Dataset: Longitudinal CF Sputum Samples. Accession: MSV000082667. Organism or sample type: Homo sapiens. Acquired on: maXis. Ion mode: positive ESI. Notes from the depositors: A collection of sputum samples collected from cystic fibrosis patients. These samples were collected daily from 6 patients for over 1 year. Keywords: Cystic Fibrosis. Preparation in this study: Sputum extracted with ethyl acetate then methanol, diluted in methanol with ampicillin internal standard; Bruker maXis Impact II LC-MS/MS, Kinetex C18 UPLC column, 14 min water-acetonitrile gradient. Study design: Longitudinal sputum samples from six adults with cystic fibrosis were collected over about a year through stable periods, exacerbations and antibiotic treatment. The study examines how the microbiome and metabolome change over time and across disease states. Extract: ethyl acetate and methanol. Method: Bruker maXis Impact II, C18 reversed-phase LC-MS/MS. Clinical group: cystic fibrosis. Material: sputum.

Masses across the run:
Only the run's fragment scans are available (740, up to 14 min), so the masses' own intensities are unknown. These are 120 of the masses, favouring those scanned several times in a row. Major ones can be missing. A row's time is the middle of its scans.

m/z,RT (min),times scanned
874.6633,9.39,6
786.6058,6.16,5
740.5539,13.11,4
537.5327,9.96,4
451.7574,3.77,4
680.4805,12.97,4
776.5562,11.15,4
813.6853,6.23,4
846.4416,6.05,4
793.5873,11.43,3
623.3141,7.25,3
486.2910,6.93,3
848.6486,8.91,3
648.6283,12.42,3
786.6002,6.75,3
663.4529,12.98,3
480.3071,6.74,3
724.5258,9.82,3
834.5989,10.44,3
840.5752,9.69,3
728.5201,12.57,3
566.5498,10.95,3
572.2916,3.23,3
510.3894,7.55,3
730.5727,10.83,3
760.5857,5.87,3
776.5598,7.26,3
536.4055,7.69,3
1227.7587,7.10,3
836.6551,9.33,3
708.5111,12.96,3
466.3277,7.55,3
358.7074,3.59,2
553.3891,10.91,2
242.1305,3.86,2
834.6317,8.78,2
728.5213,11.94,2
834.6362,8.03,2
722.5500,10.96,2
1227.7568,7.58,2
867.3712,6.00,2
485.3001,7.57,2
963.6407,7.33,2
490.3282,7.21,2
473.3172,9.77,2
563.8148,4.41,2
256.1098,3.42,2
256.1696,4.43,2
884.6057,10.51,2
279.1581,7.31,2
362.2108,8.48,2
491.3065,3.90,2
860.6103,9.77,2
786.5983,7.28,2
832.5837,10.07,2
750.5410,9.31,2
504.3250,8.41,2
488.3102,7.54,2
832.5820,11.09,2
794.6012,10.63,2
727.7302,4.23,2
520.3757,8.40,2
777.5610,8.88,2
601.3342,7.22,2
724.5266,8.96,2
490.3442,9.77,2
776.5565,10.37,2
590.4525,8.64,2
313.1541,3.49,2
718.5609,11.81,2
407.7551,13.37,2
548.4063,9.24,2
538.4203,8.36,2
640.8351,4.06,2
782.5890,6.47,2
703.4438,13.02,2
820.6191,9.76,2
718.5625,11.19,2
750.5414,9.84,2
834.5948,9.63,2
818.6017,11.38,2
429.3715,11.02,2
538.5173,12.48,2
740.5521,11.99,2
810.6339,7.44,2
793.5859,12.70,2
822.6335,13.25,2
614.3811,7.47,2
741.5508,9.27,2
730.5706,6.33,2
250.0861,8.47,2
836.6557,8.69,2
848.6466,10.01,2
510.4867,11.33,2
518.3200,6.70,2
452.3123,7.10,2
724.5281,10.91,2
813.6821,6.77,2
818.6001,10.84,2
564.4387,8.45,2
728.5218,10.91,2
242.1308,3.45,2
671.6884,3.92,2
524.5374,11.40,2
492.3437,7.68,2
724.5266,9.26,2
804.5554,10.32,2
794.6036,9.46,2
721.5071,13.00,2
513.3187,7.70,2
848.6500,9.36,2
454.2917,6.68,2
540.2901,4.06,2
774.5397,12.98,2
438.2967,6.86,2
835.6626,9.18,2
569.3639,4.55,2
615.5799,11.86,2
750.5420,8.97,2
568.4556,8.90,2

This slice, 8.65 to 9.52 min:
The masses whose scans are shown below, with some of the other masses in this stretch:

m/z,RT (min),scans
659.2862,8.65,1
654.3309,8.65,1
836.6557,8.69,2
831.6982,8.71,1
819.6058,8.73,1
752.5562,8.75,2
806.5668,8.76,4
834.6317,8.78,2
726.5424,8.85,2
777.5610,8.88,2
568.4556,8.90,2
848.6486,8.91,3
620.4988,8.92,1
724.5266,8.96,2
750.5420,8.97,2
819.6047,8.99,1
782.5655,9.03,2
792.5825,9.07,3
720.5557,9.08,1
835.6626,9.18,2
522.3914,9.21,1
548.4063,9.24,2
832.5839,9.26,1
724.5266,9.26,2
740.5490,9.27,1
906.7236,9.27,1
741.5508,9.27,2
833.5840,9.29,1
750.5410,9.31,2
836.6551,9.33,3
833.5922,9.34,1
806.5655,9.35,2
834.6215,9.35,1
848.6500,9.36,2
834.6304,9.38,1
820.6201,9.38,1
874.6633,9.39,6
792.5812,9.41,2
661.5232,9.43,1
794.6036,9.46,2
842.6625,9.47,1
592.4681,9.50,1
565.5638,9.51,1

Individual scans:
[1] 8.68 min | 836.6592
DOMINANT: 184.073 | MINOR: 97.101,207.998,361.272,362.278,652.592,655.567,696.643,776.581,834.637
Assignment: Ion formula probably C49H91NO7P+. A better scan would help confirm this.
Assigned peaks: m/z 97.101 C7H13+ | m/z 361.272 C23H37O3+ | m/z 696.643 C43H87NO3P+ (C6H4O4 lost)

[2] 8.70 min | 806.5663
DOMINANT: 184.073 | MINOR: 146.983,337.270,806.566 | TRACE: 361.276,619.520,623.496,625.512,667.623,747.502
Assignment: Ion C46H81NO8P+, likely [M+H]+ of C46H80NO8P; structure open.
Assigned peaks: m/z 361.276 C23H37O3+ | m/z 747.502 C43H72O8P+ (C3H9N lost) | m/z 806.566 precursor

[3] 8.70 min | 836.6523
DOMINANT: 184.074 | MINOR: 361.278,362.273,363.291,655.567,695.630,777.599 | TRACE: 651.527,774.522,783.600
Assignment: Ion formula probably C49H91NO7P+. A better scan would help confirm this.
Assigned peaks: m/z 362.273 C22H36NO3+ | m/z 363.291 C23H39O3+ | m/z 783.600 C49H84O5P+ (2 H2O + NH3 lost)

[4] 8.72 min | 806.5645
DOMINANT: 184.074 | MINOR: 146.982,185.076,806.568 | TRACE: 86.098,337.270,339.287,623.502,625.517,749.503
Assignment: Ion C46H81NO8P+, likely [M+H]+ of C46H80NO8P; structure open.
Assigned peaks: m/z 86.098 C5H12N+ | m/z 339.287 C21H39O3+ | m/z 806.568 precursor

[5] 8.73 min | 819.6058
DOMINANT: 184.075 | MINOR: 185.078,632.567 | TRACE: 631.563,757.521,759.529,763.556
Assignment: Ion formula probably C48H85NO7P+. The selected precursor is its M+1 isotope peak.

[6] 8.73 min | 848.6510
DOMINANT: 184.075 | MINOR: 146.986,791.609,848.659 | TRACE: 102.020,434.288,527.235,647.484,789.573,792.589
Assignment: Tentatively the lipid PC O-42:6 (C50H90NO7P, [M+H]+).
Assigned peaks: m/z 102.020 C3H4NO3+ | m/z 146.986 C4H4O4P+ | m/z 792.589 C46H83NO7P+ (C4H8 lost) | m/z 848.659 precursor

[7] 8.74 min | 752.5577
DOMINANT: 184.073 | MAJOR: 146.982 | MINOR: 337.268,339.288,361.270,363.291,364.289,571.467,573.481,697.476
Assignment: Ion formula probably C43H79NO7P+.
Assigned peaks: m/z 339.288 C21H39O3+ | m/z 363.291 C23H39O3+ | m/z 364.289 C22H38NO3+

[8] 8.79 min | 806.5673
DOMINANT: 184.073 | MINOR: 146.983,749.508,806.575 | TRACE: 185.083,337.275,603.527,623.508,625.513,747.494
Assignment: Ion C46H81NO8P+, likely [M+H]+ of C46H80NO8P; structure open. Likely class: Glycerophospholipids.
Assigned peaks: m/z 146.983 C4H4O4P+ | m/z 185.083 C9H13O4+ | m/z 337.275 C21H37O3+ | m/z 747.494 C43H72O8P+ (C3H9N lost) | m/z 749.508 C43H74O8P+ (C3H7N lost) | m/z 806.575 precursor

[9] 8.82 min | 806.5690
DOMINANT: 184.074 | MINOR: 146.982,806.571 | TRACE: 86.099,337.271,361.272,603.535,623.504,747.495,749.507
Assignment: Ion C46H81NO8P+, likely [M+H]+ of C46H80NO8P; structure open. Likely class: Glycerophospholipids.
Assigned peaks: m/z 361.272 C23H37O3+ | m/z 747.495 C43H72O8P+ (C3H9N lost) | m/z 749.507 C43H74O8P+ (C3H7N lost) | m/z 806.571 precursor

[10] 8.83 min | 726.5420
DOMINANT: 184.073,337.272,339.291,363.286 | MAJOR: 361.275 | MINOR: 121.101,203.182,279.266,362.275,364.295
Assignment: Ion formula probably C41H77NO7P+.
Assigned peaks: m/z 121.101 C9H13+ | m/z 203.182 C15H23+ | m/z 337.272 C21H37O3+ | m/z 339.291 C21H39O3+ | m/z 361.275 C23H37O3+

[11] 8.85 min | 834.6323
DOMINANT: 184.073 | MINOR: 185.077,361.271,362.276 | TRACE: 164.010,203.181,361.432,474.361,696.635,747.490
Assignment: Ion formula probably C49H89NO7P+.
Assigned peaks: m/z 164.010 C4H7NO4P+ | m/z 203.181 C15H23+ | m/z 474.361 C29H48NO4+ | m/z 696.635 C46H82NO3+ (C3H7O4P lost)

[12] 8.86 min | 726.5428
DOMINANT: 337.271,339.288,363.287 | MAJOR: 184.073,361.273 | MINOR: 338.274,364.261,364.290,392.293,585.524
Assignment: Ion formula probably C41H77NO7P+.
Assigned peaks: m/z 337.271 C21H37O3+ | m/z 339.288 C21H39O3+ | m/z 361.273 C23H37O3+ | m/z 363.287 C23H39O3+ | m/z 585.524 C39H69O3+ (C2H8NO4P lost)

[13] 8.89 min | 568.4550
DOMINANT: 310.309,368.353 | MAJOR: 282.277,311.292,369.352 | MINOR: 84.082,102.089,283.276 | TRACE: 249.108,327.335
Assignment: Ion C33H62NO6+, likely [M+H]+ of C33H61NO6; structure open. A better scan would help confirm this.
Chance of each structure for C33H61NO6 [M+H]+: CCCCCCCCCCCCCCCCCC(=O)OCCN1C(C)(C)CC(OC(=O)CCC(=O)O)CC1(C)C (in silico), p=15% | none of these, p=85%
Assigned peaks: m/z 84.082 C5H10N+ | m/z 282.277 C18H36NO+ | m/z 310.309 C20H40NO+ | m/z 368.353 C23H46NO2+

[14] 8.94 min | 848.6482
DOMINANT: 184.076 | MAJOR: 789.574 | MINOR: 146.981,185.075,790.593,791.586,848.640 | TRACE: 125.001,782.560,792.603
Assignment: Tentatively the lipid PC O-42:6 (C50H90NO7P, [M+H]+). A better scan would help confirm this.
Assigned peaks: m/z 125.001 C2H6O4P+ | m/z 789.574 C47H82O7P+ (C3H9N lost)

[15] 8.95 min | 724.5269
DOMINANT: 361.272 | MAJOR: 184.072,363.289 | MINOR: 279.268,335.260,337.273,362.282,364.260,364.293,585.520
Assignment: Ion C41H75NO7P+, likely [M+H]+ of C41H74NO7P; structure open.
Assigned peaks: m/z 279.268 C19H35O+ | m/z 335.260 C21H35O3+ | m/z 337.273 C21H37O3+ | m/z 361.272 C23H37O3+ | m/z 363.289 C23H39O3+ | m/z 364.260 C18H39NO4P+

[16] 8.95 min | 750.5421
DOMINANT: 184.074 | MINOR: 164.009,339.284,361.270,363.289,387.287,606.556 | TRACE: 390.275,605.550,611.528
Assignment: Ion formula probably C43H77NO7P+.
Assigned peaks: m/z 363.289 C23H39O3+ | m/z 387.287 C25H39O3+ | m/z 390.275 C20H41NO4P+

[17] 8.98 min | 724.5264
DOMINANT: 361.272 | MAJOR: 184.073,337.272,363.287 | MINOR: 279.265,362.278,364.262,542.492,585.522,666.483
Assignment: Ion formula C41H75NO7P+; adduct and structure open.
Assigned peaks: m/z 337.272 C21H37O3+ | m/z 361.272 C23H37O3+ | m/z 363.287 C23H39O3+ | m/z 666.483 C38H69NO6P+ (C3H6O lost)

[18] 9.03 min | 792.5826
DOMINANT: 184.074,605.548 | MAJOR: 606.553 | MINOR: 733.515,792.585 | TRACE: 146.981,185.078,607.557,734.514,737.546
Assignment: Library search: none. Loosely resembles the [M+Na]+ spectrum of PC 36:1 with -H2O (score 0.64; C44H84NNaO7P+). Formula: undetermined. Neutral losses: C3H9N to 733.515.

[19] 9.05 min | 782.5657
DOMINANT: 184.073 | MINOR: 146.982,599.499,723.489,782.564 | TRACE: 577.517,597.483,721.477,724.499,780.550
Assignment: Ion formula probably C42H82NNaO8P+.
Assigned peaks: m/z 146.982 C2H5NaO4P+ | m/z 723.489 C39H73NaO8P+ (C3H9N lost) | m/z 724.499 C38H72NNaO8P+ (C4H10 lost) | m/z 782.564 precursor

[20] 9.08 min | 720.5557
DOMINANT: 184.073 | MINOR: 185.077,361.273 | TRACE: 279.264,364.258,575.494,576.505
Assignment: Ion C39H79NO8P+, likely [M+H]+ of C39H78NO8P; structure open.
Assigned peaks: m/z 361.273 C23H37O3+

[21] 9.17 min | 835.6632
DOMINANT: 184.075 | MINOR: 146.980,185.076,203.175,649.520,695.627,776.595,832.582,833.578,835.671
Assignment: Ion formula probably C47H93N2NaO6P+. A better scan would help confirm this.
Assigned peaks: m/z 203.175 C10H23N2O2+ | m/z 776.595 C44H84NNaO6P+ (C3H9N lost) | m/z 835.671 precursor

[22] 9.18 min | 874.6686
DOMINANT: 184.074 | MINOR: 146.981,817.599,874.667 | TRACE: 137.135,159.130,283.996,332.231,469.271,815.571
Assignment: Ion formula probably C52H93NO7P+. A better scan would help confirm this.
Assigned peaks: m/z 283.996 C10H7NO7P+ | m/z 874.667 precursor

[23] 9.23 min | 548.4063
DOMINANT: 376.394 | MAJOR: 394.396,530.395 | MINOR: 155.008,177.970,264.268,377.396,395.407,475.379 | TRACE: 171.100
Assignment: Likely the lipid LPE O-24:2 (C29H58NO6P, [M+H]+). A better scan would help confirm this.
Assigned peaks: m/z 264.268 C18H34N+ | m/z 376.394 C26H50N+ (C3H9O6P lost) | m/z 530.395 C29H57NO5P+ (H2O lost)

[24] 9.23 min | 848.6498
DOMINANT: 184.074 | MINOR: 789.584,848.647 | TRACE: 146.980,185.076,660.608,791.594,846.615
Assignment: Tentatively the lipid PC O-42:6 (C50H90NO7P, [M+H]+). A better scan would help confirm this.
Assigned peaks: m/z 789.584 C47H82O7P+ (C3H9N lost) | m/z 791.594 C47H84O7P+ (C3H7N lost) | m/z 848.647 precursor

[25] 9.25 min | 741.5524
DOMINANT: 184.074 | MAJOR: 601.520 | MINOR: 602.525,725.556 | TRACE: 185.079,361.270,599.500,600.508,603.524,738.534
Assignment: Tentatively the lipid PE O-36:5 (C41H74NO7P, [M+NH4]+). Another ion of the same compound would help confirm this.

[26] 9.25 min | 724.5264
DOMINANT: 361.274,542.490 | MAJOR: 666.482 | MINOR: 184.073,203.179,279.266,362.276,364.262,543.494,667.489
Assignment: Ion formula C41H75NO7P+; adduct and structure open. Likely class: Glycerophospholipids.
Assigned peaks: m/z 203.179 C15H23+ | m/z 279.266 C19H35O+ | m/z 361.274 C23H37O3+ | m/z 666.482 C38H69NO6P+ (C3H6O lost)

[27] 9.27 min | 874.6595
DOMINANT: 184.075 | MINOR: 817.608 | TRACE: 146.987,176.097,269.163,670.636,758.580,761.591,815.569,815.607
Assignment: Likely the lipid PC O-44:7 (C52H92NO7P, [M+H]+). A better scan would help confirm this.
Assigned peaks: m/z 761.591 C46H82O6P+ (C6H11NO lost) | m/z 815.607 C49H84O7P+ (C3H9N lost) | m/z 817.608 C49H86O7P+ (C3H7N lost)

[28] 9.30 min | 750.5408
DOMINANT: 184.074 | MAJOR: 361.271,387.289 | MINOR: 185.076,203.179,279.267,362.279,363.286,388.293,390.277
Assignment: Ion formula C43H77NO7P+; adduct and structure open.
Assigned peaks: m/z 203.179 C15H23+ | m/z 279.267 C19H35O+ | m/z 361.271 C23H37O3+ | m/z 387.289 C25H39O3+

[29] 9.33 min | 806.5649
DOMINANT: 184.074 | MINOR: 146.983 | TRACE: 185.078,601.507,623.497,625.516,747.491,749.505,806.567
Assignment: Ion C46H81NO8P+, likely [M+H]+ of C46H80NO8P; structure open.
Assigned peaks: m/z 146.983 C4H4O4P+ | m/z 747.491 C43H72O8P+ (C3H9N lost) | m/z 806.567 precursor

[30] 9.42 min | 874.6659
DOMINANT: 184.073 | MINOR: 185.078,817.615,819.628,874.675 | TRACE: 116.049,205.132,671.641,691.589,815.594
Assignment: Ion formula probably C52H93NO7P+.
Assigned peaks: m/z 116.049 C8H6N+ | m/z 671.641 C45H83O3+ | m/z 815.594 C49H84O7P+ (C3H9N lost) | m/z 817.615 C49H86O7P+ (C3H7N lost) | m/z 819.628 C49H88O7P+ (C3H5N lost) | m/z 874.675 precursor

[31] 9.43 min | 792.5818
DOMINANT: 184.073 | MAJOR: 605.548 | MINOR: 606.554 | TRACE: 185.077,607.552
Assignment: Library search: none. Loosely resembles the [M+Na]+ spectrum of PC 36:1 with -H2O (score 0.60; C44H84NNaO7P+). Formula: undetermined.

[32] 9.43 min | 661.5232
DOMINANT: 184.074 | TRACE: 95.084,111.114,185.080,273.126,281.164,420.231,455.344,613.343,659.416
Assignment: Fragments are those of a sphingomyelin. Mass fits SM 31:1;O2, C36H73N2O6P, as [M+H]+.
Assigned peaks: m/z 95.084 C7H11+

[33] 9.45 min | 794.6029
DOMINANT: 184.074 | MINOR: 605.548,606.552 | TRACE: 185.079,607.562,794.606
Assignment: Level 3: PC O-38:5 | C46H84NO7P | [M+H]+.

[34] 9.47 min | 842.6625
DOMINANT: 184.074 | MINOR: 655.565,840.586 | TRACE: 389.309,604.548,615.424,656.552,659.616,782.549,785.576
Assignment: Lipid: PC 40:2 (C48H92NO8P, [M+H]+).
Assigned peaks: m/z 389.309 C25H41O3+

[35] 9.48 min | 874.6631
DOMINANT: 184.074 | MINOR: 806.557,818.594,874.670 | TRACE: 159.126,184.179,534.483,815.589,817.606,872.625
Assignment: Tentatively the lipid PC O-44:7 (C52H92NO7P, [M+H]+). A better scan would help confirm this.
Assigned peaks: m/z 817.606 C49H86O7P+ (C3H7N lost) | m/z 874.670 precursor

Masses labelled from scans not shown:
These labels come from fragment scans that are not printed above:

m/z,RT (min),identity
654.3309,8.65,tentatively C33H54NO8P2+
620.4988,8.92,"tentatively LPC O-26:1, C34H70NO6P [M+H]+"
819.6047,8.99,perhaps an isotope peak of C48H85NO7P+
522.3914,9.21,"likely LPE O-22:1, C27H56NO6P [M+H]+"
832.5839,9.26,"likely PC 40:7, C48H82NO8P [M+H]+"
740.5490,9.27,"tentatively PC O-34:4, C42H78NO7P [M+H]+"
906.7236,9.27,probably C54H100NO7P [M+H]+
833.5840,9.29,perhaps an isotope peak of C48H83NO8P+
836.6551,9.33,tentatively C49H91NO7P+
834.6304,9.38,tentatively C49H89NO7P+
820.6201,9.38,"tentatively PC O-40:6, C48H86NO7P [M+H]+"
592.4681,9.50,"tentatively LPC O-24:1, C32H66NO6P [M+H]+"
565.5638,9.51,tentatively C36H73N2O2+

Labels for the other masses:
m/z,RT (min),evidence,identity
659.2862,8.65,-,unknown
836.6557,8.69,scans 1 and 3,tentatively C49H91NO7P+
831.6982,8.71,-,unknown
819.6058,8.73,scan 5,perhaps an isotope peak of C48H85NO7P+
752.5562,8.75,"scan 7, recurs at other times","tentatively C43H79NO7P+ (perhaps background, or a peak's tail)"
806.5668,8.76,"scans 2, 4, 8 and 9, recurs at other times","probably C46H80NO8P [M+H]+ (perhaps background, or a peak's tail)"
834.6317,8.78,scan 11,tentatively C49H89NO7P+
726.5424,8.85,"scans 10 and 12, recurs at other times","tentatively C41H77NO7P+ (perhaps background, or a peak's tail)"
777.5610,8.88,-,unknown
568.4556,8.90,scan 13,probably C33H61NO6 [M+H]+
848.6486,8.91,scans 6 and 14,"tentatively PC O-42:6, C50H90NO7P [M+H]+"
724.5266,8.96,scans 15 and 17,probably C41H74NO7P [M+H]+
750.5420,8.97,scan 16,tentatively C43H77NO7P+
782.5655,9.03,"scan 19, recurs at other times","tentatively C42H82NNaO8P+ (perhaps background, or a peak's tail)"
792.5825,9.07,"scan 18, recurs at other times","unknown (perhaps background, or a peak's tail)"
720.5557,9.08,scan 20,probably C39H78NO8P [M+H]+
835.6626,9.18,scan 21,tentatively C47H93N2NaO6P+
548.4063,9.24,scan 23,"likely LPE O-24:2, C29H58NO6P [M+H]+"
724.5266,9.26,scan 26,C41H75NO7P+
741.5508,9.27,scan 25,"tentatively PE O-36:5, C41H74NO7P [M+NH4]+"
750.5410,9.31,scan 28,C43H77NO7P+
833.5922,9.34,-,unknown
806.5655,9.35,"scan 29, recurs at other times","probably C46H80NO8P [M+H]+ (perhaps background, or a peak's tail)"
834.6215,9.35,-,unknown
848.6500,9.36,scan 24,"tentatively PC O-42:6, C50H90NO7P [M+H]+"
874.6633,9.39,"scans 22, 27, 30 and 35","likely PC O-44:7, C52H92NO7P [M+H]+"
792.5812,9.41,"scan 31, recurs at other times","unknown (perhaps background, or a peak's tail)"
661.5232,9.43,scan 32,"SM 31:1;O2, C36H73N2O6P [M+H]+"
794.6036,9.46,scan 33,"PC O-38:5, C46H84NO7P [M+H]+"
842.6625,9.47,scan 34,"PC 40:2, C48H92NO8P [M+H]+"